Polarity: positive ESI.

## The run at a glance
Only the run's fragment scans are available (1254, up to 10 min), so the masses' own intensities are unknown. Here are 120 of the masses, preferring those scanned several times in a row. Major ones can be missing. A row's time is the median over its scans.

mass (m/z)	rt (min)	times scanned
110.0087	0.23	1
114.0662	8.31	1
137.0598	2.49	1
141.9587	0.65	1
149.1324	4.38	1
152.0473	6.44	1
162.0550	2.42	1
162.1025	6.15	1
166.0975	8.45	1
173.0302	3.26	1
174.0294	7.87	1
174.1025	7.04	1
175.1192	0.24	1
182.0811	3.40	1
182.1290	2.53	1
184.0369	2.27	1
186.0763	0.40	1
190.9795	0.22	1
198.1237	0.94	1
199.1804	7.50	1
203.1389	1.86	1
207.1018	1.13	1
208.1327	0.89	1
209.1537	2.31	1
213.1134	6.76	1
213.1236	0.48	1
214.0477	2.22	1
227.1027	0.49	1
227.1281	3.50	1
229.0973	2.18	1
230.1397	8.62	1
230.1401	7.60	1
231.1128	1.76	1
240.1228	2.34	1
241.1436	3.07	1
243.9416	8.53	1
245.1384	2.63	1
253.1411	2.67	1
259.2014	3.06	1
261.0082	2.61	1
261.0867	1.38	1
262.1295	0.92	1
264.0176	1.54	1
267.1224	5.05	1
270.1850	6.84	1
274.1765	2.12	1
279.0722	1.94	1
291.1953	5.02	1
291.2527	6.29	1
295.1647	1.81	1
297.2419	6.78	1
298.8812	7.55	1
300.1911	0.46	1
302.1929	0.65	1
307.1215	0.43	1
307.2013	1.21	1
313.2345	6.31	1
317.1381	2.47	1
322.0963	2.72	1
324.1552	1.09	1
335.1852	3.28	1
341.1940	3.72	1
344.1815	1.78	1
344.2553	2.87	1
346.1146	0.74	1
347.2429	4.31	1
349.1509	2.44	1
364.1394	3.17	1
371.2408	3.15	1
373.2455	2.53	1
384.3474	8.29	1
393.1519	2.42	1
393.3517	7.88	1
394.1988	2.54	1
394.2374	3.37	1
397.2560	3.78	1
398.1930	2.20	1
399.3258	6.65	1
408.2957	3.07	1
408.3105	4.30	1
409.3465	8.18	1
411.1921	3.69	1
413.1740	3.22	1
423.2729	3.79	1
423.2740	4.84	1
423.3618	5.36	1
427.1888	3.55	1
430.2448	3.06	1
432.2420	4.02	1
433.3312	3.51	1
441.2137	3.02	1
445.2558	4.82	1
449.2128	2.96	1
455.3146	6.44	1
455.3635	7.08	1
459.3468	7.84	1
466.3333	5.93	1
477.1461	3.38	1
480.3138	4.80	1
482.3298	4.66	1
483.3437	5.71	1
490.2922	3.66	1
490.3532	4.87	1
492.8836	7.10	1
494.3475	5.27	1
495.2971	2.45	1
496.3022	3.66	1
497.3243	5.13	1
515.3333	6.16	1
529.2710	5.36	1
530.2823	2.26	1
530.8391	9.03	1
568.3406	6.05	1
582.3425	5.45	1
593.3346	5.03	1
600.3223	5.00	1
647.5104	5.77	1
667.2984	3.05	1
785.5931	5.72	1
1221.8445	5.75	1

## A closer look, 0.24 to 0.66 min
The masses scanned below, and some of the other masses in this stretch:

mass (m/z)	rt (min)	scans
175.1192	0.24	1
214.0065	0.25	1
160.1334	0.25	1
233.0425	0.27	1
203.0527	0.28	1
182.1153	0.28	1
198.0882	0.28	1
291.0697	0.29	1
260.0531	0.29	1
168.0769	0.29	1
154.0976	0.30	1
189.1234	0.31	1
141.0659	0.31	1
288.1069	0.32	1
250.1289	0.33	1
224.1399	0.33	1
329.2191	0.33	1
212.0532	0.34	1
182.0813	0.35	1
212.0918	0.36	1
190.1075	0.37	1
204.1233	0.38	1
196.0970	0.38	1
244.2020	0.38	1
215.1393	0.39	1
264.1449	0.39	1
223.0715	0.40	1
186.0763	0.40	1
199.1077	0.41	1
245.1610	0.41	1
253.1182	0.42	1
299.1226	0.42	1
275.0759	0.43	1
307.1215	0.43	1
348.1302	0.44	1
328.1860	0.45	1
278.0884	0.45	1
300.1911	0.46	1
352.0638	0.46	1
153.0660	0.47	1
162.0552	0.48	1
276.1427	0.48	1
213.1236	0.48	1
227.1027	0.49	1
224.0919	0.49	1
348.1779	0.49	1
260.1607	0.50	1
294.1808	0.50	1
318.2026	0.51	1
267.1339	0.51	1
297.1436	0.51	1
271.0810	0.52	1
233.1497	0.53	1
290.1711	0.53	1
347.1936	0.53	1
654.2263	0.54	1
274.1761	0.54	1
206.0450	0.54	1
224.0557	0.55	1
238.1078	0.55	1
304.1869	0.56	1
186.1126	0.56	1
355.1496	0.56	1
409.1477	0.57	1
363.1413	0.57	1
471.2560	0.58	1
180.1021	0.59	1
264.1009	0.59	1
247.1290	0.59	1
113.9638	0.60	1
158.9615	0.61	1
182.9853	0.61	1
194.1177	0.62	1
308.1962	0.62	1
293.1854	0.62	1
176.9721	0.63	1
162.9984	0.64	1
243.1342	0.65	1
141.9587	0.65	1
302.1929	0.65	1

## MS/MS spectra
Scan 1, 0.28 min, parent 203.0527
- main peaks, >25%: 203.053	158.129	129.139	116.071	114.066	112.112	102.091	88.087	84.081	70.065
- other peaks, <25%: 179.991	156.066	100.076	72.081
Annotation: Unassigned.

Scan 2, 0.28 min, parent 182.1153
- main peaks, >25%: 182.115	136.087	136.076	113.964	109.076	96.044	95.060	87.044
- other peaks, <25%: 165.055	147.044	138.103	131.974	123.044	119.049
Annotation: Ion formula probably C8H17NNaO2+. A better scan would help confirm this.

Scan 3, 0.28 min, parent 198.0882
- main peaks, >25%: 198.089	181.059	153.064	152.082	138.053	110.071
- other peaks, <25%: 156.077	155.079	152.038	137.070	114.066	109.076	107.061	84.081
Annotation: Losses from the precursor: CH2O2 to 152.082. Low-mass fragments fit 156.077 C6H10N3O2+, 152.082 C7H10N3O+, 114.066 C4H8N3O+, 110.071 C5H8N3+, 109.076 C6H9N2+, 107.061 C6H7N2+, 84.081 C5H10N+. Often a marker: 110.071 (histidine immonium); isomers are possible.

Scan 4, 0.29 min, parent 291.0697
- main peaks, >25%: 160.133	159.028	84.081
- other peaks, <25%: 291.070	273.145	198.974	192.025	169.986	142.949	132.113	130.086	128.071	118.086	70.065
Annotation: [M+Na]+ of C10H12N4O5; best candidate, uncertain: Inosine, O=c1nc[nH]c2c1ncn2C1OC(CO)C(O)C1O. A better scan would help confirm this.
Peaks:
  291.070: C10H12N4NaO5+ (precursor)
  192.025: C5H5N4NaO3+•
  159.028: C5H4N4NaO+
  128.071: C6H10NO2+
  84.081: C5H10N+
  70.065: C4H8N+
Chance of each structure for C10H12N4O5 [M+Na]+:
  61% Inosine, O=c1nc[nH]c2c1ncn2C1OC(CO)C(O)C1O
  3% 2-(hydroxymethyl)-5-(7H-purin-6-yloxy)oxolane-3,4-diol, OCC1OC(Oc2ncnc3nc[nH]c23)C(O)C1O
  36% something else

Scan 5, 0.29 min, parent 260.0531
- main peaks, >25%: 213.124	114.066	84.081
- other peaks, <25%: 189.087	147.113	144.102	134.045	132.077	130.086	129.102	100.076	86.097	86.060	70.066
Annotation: Ion formula probably C6H15NO8P+. This spectrum alone may not be enough to confirm it.
Peaks:
  134.045: C4H8NO4+
  130.086: C6H12NO2+
  100.076: C5H10NO+
  86.097: C5H12N+
  86.060: C4H8NO+
  84.081: C5H10N+
  70.066: C4H8N+
Chance of each structure for C6H14NO8P [M+H]+:
  46% glycero-3-phosphoserine, NC(COP(=O)(O)OCC(O)CO)C(=O)O
  54% something else

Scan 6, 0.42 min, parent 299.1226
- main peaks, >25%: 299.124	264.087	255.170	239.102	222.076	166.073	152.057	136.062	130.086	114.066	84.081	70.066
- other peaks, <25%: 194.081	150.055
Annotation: Composition C13H19N2O6+; not identified further.
Peaks:
  299.124: C13H19N2O6+ (precursor)
  264.087: C13H14NO5+ loss of H2O + NH3
  239.102: C11H15N2O4+ loss of C2H4O2
  222.076: C11H12NO4+ loss of C2H7NO2
  194.081: C10H12NO3+
  150.055: C8H8NO2+
  130.086: C6H12NO2+
  84.081: C5H10N+
  70.066: C4H8N+

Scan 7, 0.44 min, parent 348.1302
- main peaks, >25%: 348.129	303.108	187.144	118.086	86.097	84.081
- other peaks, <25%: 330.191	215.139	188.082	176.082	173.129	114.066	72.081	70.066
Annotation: Losses from the precursor: CH3NO to 303.108. Low-mass fragments fit 173.129 C8H17N2O2+, 118.086 C5H12NO2+, 114.066 C4H8N3O+, 86.097 C5H12N+, 84.081 C5H10N+, 72.081 C4H10N+, 70.066 C4H8N+. Often a marker: 86.097 (leucine or isoleucine immonium), 84.081 (lysine or pipecolate immonium), 70.066 (proline immonium); isomers are possible.

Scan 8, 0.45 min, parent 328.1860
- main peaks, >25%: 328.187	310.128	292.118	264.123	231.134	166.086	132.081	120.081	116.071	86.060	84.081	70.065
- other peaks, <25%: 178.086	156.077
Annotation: Ion C15H26N3O5+, likely [M+H]+ of C15H25N3O5; structure open. Likely class: Carboxylic acids and derivatives.
Peaks:
  328.187: C15H26N3O5+ (precursor)
  264.123: C14H18NO4+
  231.134: C10H19N2O4+ loss of C5H7NO
  178.086: C10H12NO2+
  166.086: C9H12NO2+
  156.077: C6H10N3O2+
  132.081: C9H10N+
  120.081: C8H10N+
  116.071: C5H10NO2+
  86.060: C4H8NO+
  84.081: C5H10N+
  70.065: C4H8N+
Chance of each structure for C15H25N3O5 [M+H]+:
  20% CC(C)C(NC(=O)C1CC(O)CN1C(=O)C1CCCN1)C(=O)O (in silico)
  80% something else

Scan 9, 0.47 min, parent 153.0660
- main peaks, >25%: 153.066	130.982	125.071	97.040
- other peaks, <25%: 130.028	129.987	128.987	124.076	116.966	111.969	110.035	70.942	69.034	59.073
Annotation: Composition C7H9N2O2+; not identified further.
Peaks:
  153.066: C7H9N2O2+ (precursor)
  125.071: C6H9N2O+ loss of CO
  97.040: C4H5N2O+ loss of C3H4O
  69.034: C4H5O+ loss of C3H4N2O
Chance of each structure for C7H10N2O3 [M+H-H2O]+:
  41% 4-(2-oxo-1H-imidazol-3-yl)butanoic acid, O=C(O)CCCn1cc[nH]c1=O
  59% something else

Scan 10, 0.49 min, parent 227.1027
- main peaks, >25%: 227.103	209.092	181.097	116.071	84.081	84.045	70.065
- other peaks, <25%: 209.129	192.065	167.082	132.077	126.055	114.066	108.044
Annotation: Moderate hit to PyroGlu-Pro, O=C1CCC(C(=O)N2CCCC2C(=O)O)N1; C10H14N2O4 as [M+H]+. The formula is firmer than the structure. Class: Organic acids and derivatives > Carboxylic acids and derivatives.
Peaks:
  227.103: C10H15N2O4+ (precursor)
  209.092: C10H13N2O3+ loss of H2O
  181.097: C9H13N2O2+ loss of CH2O2
  116.071: C5H10NO2+
  84.081: C5H10N+
  84.045: C4H6NO+
  70.065: C4H8N+

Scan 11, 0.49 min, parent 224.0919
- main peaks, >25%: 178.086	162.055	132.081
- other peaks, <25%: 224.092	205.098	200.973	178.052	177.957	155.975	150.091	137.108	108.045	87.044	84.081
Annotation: Ion C11H14NO4+, likely [M+H]+ of C11H13NO4; structure open. Likely class: Carboxylic acids and derivatives.
Peaks:
  224.092: C11H14NO4+ (precursor)
  178.086: C10H12NO2+ loss of CH2O2
  162.055: C9H8NO2+ loss of C2H6O2
  150.091: C9H12NO+ loss of C2H2O3
  132.081: C9H10N+ loss of C2H4O4
  108.045: C6H6NO+
  87.044: C4H7O2+
  84.081: C5H10N+

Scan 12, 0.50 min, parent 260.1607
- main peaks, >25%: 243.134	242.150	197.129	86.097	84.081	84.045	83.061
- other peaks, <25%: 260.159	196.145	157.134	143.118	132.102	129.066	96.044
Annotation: Ion C11H22N3O4+, likely [M+H]+ of C11H21N3O4; structure open. Likely class: Carboxylic acids and derivatives.
Peaks:
  260.159: C11H22N3O4+ (precursor)
  243.134: C11H19N2O4+ loss of NH3
  242.150: C11H20N3O3+ loss of H2O
  197.129: C10H17N2O2+ loss of CH5NO2
  196.145: C10H18N3O+ loss of CH2O2 + H2O
  157.134: C8H17N2O+
  143.118: C7H15N2O+
  132.102: C6H14NO2+
  129.066: C5H9N2O2+
  96.044: C5H6NO+
  86.097: C5H12N+
  84.081: C5H10N+
  84.045: C4H6NO+
  83.061: C4H7N2+
Chance of each structure for C11H21N3O4 [M+H]+:
  10% Gln-Ile, CCC(C)C(NC(=O)C(N)CCC(N)=O)C(=O)O
  6% Gln-Leu, CC(C)CC(NC(=O)C(N)CCC(N)=O)C(=O)O
  84% something else

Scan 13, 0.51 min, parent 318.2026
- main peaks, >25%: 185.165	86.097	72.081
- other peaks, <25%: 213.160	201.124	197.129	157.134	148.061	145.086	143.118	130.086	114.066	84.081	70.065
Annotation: Ion C14H28N3O5+, likely [M+H]+ of C14H27N3O5; structure open.
Peaks:
  213.160: C11H21N2O2+
  201.124: C9H17N2O3+
  197.129: C10H17N2O2+
  185.165: C10H21N2O+
  157.134: C8H17N2O+
  148.061: C5H10NO4+
  145.086: C7H13O3+
  143.118: C7H15N2O+
  130.086: C6H12NO2+
  114.066: C4H8N3O+
  86.097: C5H12N+
  84.081: C5H10N+
  72.081: C4H10N+
  70.065: C4H8N+

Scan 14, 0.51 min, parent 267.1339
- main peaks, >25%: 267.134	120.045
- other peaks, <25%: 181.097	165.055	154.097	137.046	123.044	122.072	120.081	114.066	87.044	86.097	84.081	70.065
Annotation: Ion C13H19N2O4+, likely [M+H]+ of C13H18N2O4; structure open.
Peaks:
  267.134: C13H19N2O4+ (precursor)
  181.097: C9H13N2O2+ loss of C4H6O2
  165.055: C9H9O3+
  123.044: C7H7O2+
  120.081: C8H10N+
  120.045: C7H6NO+
  87.044: C4H7O2+
  86.097: C5H12N+
  84.081: C5H10N+
  70.065: C4H8N+
Chance of each structure for C13H18N2O4 [M+H]+:
  35% 2-(4-aminobutanoylamino)-3-(4-hydroxyphenyl)propanoic acid, NCCCC(=O)NC(Cc1ccc(O)cc1)C(=O)O
  4% CC(CC(N)=O)NC(Cc1ccc(O)cc1)C(=O)O
  61% something else

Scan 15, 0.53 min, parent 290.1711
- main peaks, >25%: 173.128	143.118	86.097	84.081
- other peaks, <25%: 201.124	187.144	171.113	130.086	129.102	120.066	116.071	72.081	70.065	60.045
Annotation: Ion C12H24N3O5+, likely [M+H]+ of C12H23N3O5; structure open.
Peaks:
  201.124: C9H17N2O3+ loss of C3H7NO2
  187.144: C9H19N2O2+
  173.128: C8H17N2O2+
  171.113: C8H15N2O2+
  143.118: C7H15N2O+
  130.086: C6H12NO2+
  129.102: C6H13N2O+
  120.066: C4H10NO3+
  116.071: C5H10NO2+
  86.097: C5H12N+
  84.081: C5H10N+
  72.081: C4H10N+
  70.065: C4H8N+
  60.045: C2H6NO+
Chance of each structure for C12H23N3O5 [M+H]+:
  8% Gly-Thr-Ile, CCC(C)C(NC(=O)C(NC(=O)CN)C(C)O)C(=O)O
  4% Ser-Ala-Ile, CCC(C)C(NC(=O)C(C)NC(=O)C(N)CO)C(=O)O
  4% Gly-Ile-Thr, CCC(C)C(NC(=O)CN)C(=O)NC(C(=O)O)C(C)O
  84% something else

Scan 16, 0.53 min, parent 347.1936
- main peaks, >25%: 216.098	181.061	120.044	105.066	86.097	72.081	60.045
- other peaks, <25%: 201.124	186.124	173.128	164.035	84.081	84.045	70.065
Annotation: Ion C14H27N4O6+, likely [M+H]+ of C14H26N4O6; structure open.
Peaks:
  216.098: C8H14N3O4+
  201.124: C9H17N2O3+
  186.124: C8H16N3O2+
  181.061: C8H9N2O3+
  173.128: C8H17N2O2+
  164.035: C8H6NO3+
  120.044: C7H6NO+
  105.066: C3H9N2O2+
  86.097: C5H12N+
  84.081: C5H10N+
  84.045: C4H6NO+
  72.081: C4H10N+
  70.065: C4H8N+
  60.045: C2H6NO+

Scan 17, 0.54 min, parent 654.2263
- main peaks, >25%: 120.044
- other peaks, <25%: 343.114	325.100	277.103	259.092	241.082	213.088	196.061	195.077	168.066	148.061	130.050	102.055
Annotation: Composition C27H36N5O14+; not identified further. Likely class: Carboxylic acids and derivatives.
Peaks:
  343.114: C14H19N2O8+
  259.092: C10H15N2O6+
  241.082: C10H13N2O5+
  196.061: C9H10NO4+
  168.066: C8H10NO3+
  148.061: C5H10NO4+
  130.050: C5H8NO3+
  120.044: C7H6NO+

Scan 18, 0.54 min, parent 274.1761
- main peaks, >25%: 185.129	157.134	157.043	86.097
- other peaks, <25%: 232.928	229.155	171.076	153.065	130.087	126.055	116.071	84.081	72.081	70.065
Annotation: Ion C12H24N3O4+, likely [M+H]+ of C12H23N3O4; structure open. Likely class: Polypeptides.
Peaks:
  229.155: C11H21N2O3+ loss of CH3NO
  185.129: C9H17N2O2+ loss of C3H7NO2
  171.076: C7H11N2O3+
  157.134: C8H17N2O+
  130.087: C6H12NO2+
  126.055: C6H8NO2+
  116.071: C5H10NO2+
  86.097: C5H12N+
  84.081: C5H10N+
  72.081: C4H10N+
  70.065: C4H8N+
Chance of each structure for C12H23N3O4 [M+H]+:
  15% Ile-Ala-Ala, CCC(C)C(N)C(=O)NC(C)C(=O)NC(C)C(=O)O
  11% Leu-Ala-Ala, CC(C)CC(N)C(=O)NC(C)C(=O)NC(C)C(=O)O
  74% something else

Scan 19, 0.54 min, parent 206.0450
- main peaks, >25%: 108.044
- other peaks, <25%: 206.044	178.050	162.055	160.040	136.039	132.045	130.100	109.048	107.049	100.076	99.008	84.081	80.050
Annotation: Composition C10H8NO4+; not identified further.
Peaks:
  206.044: C10H8NO4+ (precursor)
  178.050: C9H8NO3+ loss of CO
  160.040: C9H6NO2+ loss of CH2O2
  108.044: C6H6NO+ loss of C4H2O3
  107.049: C7H7O+ loss of C3HNO3

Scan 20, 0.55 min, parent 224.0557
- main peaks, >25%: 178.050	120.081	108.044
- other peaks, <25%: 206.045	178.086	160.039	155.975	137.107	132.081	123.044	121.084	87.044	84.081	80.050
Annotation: Ion C10H10NO5+, likely [M+H]+ of C10H9NO5; structure open.
Peaks:
  206.045: C10H8NO4+ loss of H2O
  178.050: C9H8NO3+ loss of CH2O2
  160.039: C9H6NO2+ loss of CH2O2 + H2O
  123.044: C7H7O2+
  108.044: C6H6NO+
  87.044: C4H7O2+
  80.050: C5H6N+
Chance of each structure for C10H9NO5 [M+H]+:
  9% O=Cc1ccc2n1C(CC(=O)O)C(=O)OC2 (in silico)
  4% O=C1C=CC(=NC(CC(=O)O)C(=O)O)C=C1 (in silico)
  87% something else

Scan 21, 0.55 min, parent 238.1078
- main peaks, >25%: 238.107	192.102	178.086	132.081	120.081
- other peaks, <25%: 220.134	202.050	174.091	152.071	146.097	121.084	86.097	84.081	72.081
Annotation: Ion C12H16NO4+, likely [M+H]+ of C12H15NO4; structure open. Likely class: Carboxylic acids and derivatives.
Peaks:
  238.107: C12H16NO4+ (precursor)
  192.102: C11H14NO2+ loss of CH2O2
  178.086: C10H12NO2+ loss of C2H4O2
  174.091: C11H12NO+ loss of CH2O2 + H2O
  152.071: C8H10NO2+ loss of C4H6O2
  146.097: C10H12N+ loss of C2H4O4
  132.081: C9H10N+
  120.081: C8H10N+
  86.097: C5H12N+
  84.081: C5H10N+
  72.081: C4H10N+
Chance of each structure for C12H15NO4 [M+H]+:
  10% 2-[(2-methoxyacetyl)amino]-3-phenylpropanoic acid, COCC(=O)NC(Cc1ccccc1)C(=O)O
  5% 2-(2-carboxyethylamino)-3-phenylpropanoic acid, O=C(O)CCNC(Cc1ccccc1)C(=O)O (in silico)
  85% something else

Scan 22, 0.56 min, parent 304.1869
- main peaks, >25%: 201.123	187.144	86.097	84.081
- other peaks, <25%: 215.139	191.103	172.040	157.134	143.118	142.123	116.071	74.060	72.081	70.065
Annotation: Ion C13H26N3O5+, likely [M+H]+ of C13H25N3O5; structure open. Likely class: Polypeptides.
Peaks:
  215.139: C10H19N2O3+ loss of C3H7NO2
  201.123: C9H17N2O3+
  191.103: C7H15N2O4+
  187.144: C9H19N2O2+
  157.134: C8H17N2O+
  143.118: C7H15N2O+
  142.123: C8H16NO+
  116.071: C5H10NO2+
  86.097: C5H12N+
  84.081: C5H10N+
  74.060: C3H8NO+
  72.081: C4H10N+
  70.065: C4H8N+
Chance of each structure for C13H25N3O5 [M+H]+:
  45% Ile-Thr-Ala, CCC(C)C(N)C(=O)NC(C(=O)NC(C)C(=O)O)C(C)O
  6% Leu-Thr-Ala, CC(C)CC(N)C(=O)NC(C(=O)NC(C)C(=O)O)C(C)O
  49% something else

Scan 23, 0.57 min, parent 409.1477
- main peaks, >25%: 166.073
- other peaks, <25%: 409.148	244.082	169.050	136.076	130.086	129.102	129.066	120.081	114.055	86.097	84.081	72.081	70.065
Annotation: Low-mass fragments fit 169.050 C8H9O4+, 166.073 C6H8N5O+, 136.076 C8H10NO+, 130.086 C6H12NO2+, 129.102 C6H13N2O+, 129.066 C5H9N2O2+, 120.081 C8H10N+, 114.055 C5H8NO2+, 86.097 C5H12N+, 84.081 C5H10N+, 72.081 C4H10N+, 70.065 C4H8N+. Often a marker: 84.081 (lysine or pipecolate immonium); isomers are possible.

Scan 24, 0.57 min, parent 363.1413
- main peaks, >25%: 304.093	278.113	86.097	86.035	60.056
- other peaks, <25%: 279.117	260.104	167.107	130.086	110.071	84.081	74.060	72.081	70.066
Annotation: Low-mass fragments fit 86.097 C5H12N+, 84.081 C5H10N+, 70.066 C4H8N+. Often a marker: 86.097 (leucine or isoleucine immonium), 84.081 (lysine or pipecolate immonium); isomers are possible.

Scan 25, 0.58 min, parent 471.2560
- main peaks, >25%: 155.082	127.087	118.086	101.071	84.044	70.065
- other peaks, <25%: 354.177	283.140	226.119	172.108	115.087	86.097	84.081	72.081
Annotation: Ion C20H35N6O7+, likely [M+H]+ of C20H34N6O7; structure open. Likely class: Polypeptides.
Peaks:
  354.177: C15H24N5O5+
  283.140: C12H19N4O4+
  226.119: C10H16N3O3+
  172.108: C7H14N3O2+
  155.082: C7H11N2O2+
  127.087: C6H11N2O+
  118.086: C5H12NO2+
  115.087: C5H11N2O+
  101.071: C4H9N2O+
  86.097: C5H12N+
  84.081: C5H10N+
  84.044: C4H6NO+
  72.081: C4H10N+
  70.065: C4H8N+
Chance of each structure for C20H34N6O7 [M+H]+:
  12% CC(NC(=O)C(CCC(N)=O)NC(=O)C1CCCN1C(=O)CN)C(=O)NC(C(=O)O)C(C)C (in silico)
  88% something else

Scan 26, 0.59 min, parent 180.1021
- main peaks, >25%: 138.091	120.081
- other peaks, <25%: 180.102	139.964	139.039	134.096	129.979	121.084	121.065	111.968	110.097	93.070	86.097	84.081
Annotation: [M+H]+ of C10H13NO2: Methyl l-phenylalaninate, COC(=O)C(N)Cc1ccccc1. Likely class: Carboxylic acids and derivatives.
Peaks:
  180.102: C10H14NO2+ (precursor)
  138.091: C8H12NO+ loss of C2H2O
  134.096: C9H12N+ loss of CH2O2
  121.065: C8H9O+ loss of C2H5NO
  120.081: C8H10N+ phenylalanine immonium
  110.097: C7H12N+ loss of C3H2O2
  93.070: C7H9+ from *Cc1ccccc1
  84.081: C5H10N+ loss of C5H4O2
Chance of each structure for C10H13NO2 [M+H]+:
  94% Methyl l-phenylalaninate, COC(=O)C(N)Cc1ccccc1
  6% something else

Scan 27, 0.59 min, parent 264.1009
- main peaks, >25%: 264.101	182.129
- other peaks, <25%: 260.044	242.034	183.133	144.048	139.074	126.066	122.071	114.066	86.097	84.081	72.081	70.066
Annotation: Low-mass fragments fit 122.071 C6H8N3+, 114.066 C4H8N3O+, 84.081 C5H10N+. Candidate ion formulas, none certain: C9H18N3O4S+, score 0.34.

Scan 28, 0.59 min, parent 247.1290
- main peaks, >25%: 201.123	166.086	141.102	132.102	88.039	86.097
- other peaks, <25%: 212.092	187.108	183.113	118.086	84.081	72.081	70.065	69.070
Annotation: [M+H]+ of aspartylleucine (C10H18N2O5); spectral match. CC(C)CC(NC(=O)C(N)CC(=O)O)C(=O)O No standard was run, so an isomer is possible. Belongs to Carboxylic acids and derivatives.
Peaks:
  212.092: C10H14NO4+ loss of H2O + NH3
  201.123: C9H17N2O3+ loss of CH2O2
  187.108: C8H15N2O3+ loss of C2H4O2
  183.113: C9H15N2O2+ loss of CH2O2 + H2O
  166.086: C9H12NO2+
  141.102: C7H13N2O+
  132.102: C6H14NO2+
  88.039: C3H6NO2+
  86.097: C5H12N+
  84.081: C5H10N+
  72.081: C4H10N+
  70.065: C4H8N+
  69.070: C5H9+

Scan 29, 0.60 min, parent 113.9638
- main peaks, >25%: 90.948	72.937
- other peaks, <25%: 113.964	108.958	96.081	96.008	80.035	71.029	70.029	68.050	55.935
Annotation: Likely iron adduct ion: FeC2H4NO+.

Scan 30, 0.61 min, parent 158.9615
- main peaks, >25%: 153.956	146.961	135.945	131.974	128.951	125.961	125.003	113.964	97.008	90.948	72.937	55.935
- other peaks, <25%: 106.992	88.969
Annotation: Likely salt cluster ion.

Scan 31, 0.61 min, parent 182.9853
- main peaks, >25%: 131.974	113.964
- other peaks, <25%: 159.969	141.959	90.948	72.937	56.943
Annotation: Likely inorganic or metal-containing ion.

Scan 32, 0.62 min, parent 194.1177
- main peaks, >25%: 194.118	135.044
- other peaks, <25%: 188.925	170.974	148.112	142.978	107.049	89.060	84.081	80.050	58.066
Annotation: [M]+ of C11H16NO2; best candidate, uncertain: (4-carboxyphenyl)methyl-trimethylazanium, C[N+](C)(C)Cc1ccc(C(=O)O)cc1.
Peaks:
  194.118: C11H16NO2+ (precursor)
  148.112: C10H14N+ loss of CH2O2
  135.044: C8H7O2+ loss of C3H9N
  107.049: C7H7O+ loss of C4H9NO
  58.066: C3H8N+
Chance of each structure for C11H16NO2 [M]+:
  55% (4-carboxyphenyl)methyl-trimethylazanium, C[N+](C)(C)Cc1ccc(C(=O)O)cc1
  6% (3-carboxyphenyl)methyl-trimethylazanium, C[N+](C)(C)Cc1cccc(C(=O)O)c1
  39% something else

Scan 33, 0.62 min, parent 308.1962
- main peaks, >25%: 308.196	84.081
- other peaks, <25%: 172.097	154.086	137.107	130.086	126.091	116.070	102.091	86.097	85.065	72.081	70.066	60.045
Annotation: Composition C16H26N3O3+; not identified further. Likely class: Carboxylic acids and derivatives.
Peaks:
  308.196: C16H26N3O3+ (precursor)
  172.097: C8H14NO3+
  154.086: C8H12NO2+
  137.107: C8H13N2+
  130.086: C6H12NO2+
  126.091: C7H12NO+
  116.070: C5H10NO2+
  102.091: C5H12NO+
  86.097: C5H12N+
  85.065: C5H9O+
  84.081: C5H10N+
  72.081: C4H10N+
  70.066: C4H8N+
  60.045: C2H6NO+
Chance of each structure for C16H25N3O3 [M+H]+:
  9% CC(=O)NC(CCCCn1c(C)nc2c1CCCC2)C(=O)O (in silico)
  4% CC(=O)NC(CCCCn1ccnc1C1CCCC1)C(=O)O (in silico)
  87% something else

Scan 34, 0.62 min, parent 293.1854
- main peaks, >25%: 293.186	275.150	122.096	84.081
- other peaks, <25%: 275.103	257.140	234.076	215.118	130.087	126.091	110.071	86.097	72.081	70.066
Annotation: Low-mass fragments fit 130.087 C6H12NO2+, 126.091 C7H12NO+, 122.096 C8H12N+, 86.097 C5H12N+, 84.081 C5H10N+, 72.081 C4H10N+, 70.066 C4H8N+. Often a marker: 86.097 (leucine or isoleucine immonium), 84.081 (lysine or pipecolate immonium), 70.066 (proline immonium); isomers are possible.

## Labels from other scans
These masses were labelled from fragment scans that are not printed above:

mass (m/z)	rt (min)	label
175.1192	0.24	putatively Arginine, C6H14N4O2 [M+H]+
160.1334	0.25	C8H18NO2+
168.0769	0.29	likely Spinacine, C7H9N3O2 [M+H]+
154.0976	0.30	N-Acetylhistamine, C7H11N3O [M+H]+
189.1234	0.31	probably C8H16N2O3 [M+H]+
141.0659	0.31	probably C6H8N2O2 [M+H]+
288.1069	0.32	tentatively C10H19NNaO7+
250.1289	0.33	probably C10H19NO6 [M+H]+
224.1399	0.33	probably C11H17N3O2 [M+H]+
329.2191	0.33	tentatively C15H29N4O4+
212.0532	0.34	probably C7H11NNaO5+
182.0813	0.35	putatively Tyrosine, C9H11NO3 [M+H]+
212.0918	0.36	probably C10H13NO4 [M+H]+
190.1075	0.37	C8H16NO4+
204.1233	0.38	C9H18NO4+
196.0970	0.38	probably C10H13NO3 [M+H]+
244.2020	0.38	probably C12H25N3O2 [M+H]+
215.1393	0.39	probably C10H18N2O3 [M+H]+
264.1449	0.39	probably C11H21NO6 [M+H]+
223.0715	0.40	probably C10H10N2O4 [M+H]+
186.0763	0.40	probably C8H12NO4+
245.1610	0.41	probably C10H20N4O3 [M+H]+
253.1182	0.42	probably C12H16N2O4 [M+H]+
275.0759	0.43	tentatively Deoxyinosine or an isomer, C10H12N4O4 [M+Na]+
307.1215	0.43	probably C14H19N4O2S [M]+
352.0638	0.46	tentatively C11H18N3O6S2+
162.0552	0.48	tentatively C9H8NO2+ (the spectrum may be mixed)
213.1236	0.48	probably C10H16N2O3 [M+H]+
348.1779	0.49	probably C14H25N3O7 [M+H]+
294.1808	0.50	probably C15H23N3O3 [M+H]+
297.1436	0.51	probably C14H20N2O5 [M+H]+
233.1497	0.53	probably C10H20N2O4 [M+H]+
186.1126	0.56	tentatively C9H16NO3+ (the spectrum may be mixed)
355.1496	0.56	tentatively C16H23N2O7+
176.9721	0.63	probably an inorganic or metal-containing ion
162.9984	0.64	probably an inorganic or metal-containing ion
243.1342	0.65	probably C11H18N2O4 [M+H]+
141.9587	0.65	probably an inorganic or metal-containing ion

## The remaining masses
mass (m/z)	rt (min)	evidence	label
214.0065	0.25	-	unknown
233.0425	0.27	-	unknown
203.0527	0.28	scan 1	unknown
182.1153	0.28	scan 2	tentatively C8H17NNaO2+
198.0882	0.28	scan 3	unknown
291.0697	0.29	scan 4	tentatively Inosine, C10H12N4O5 [M+Na]+
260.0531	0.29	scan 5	tentatively C6H15NO8P+
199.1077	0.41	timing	probably [M+NH4]+ of the molecule that gives 182.0813 (putatively Tyrosine)
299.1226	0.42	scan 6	C13H19N2O6+
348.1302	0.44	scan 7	unknown
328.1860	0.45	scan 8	probably C15H25N3O5 [M+H]+
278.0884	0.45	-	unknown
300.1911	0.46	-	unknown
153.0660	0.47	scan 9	C7H9N2O2+
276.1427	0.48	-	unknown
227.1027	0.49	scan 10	tentatively PyroGlu-Pro or an isomer, C10H14N2O4 [M+H]+
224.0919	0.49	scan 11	probably C11H13NO4 [M+H]+
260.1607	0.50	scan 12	probably C11H21N3O4 [M+H]+
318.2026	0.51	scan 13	probably C14H27N3O5 [M+H]+
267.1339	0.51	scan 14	probably C13H18N2O4 [M+H]+
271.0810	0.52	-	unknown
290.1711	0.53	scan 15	probably C12H23N3O5 [M+H]+
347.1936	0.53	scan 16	probably C14H26N4O6 [M+H]+
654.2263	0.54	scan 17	C27H36N5O14+
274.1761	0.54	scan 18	probably C12H23N3O4 [M+H]+
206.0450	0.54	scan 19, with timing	probably [M+H-H2O]+ of the molecule that gives 224.0557 (C10H9NO5)
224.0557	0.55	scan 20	probably C10H9NO5 [M+H]+
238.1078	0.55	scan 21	probably C12H15NO4 [M+H]+
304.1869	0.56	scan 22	probably C13H25N3O5 [M+H]+
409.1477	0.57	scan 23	unknown
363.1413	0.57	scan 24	unknown
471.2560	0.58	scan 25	probably C20H34N6O7 [M+H]+
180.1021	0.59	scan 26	Methyl l-phenylalaninate, C10H13NO2 [M+H]+
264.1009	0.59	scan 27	unknown
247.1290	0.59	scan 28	putatively aspartylleucine or an isomer, C10H18N2O5 [M+H]+
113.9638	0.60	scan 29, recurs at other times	probably an iron adduct ion (perhaps background, or a peak's tail)
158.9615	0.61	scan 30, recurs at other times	probably a salt cluster ion (perhaps background, or a peak's tail)
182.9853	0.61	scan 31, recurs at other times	probably an inorganic or metal-containing ion (perhaps background, or a peak's tail)
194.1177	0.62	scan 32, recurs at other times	tentatively (4-carboxyphenyl)methyl-trimethylazanium, C11H16NO2 [M]+, usually a lab contaminant (perhaps background, or a peak's tail)
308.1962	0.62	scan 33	C16H26N3O3+
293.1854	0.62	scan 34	unknown
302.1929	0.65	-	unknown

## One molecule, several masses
- At 0.35 min, 2 masses probably come from one molecule, putatively Tyrosine (C9H11NO3): 182.0813 [M+H]+ and 199.1077 [M+NH4]+.
- At 0.55 min, 2 masses probably come from one molecule, C10H9NO5: 224.0557 [M+H]+ and 206.0450 [M+H-H2O]+.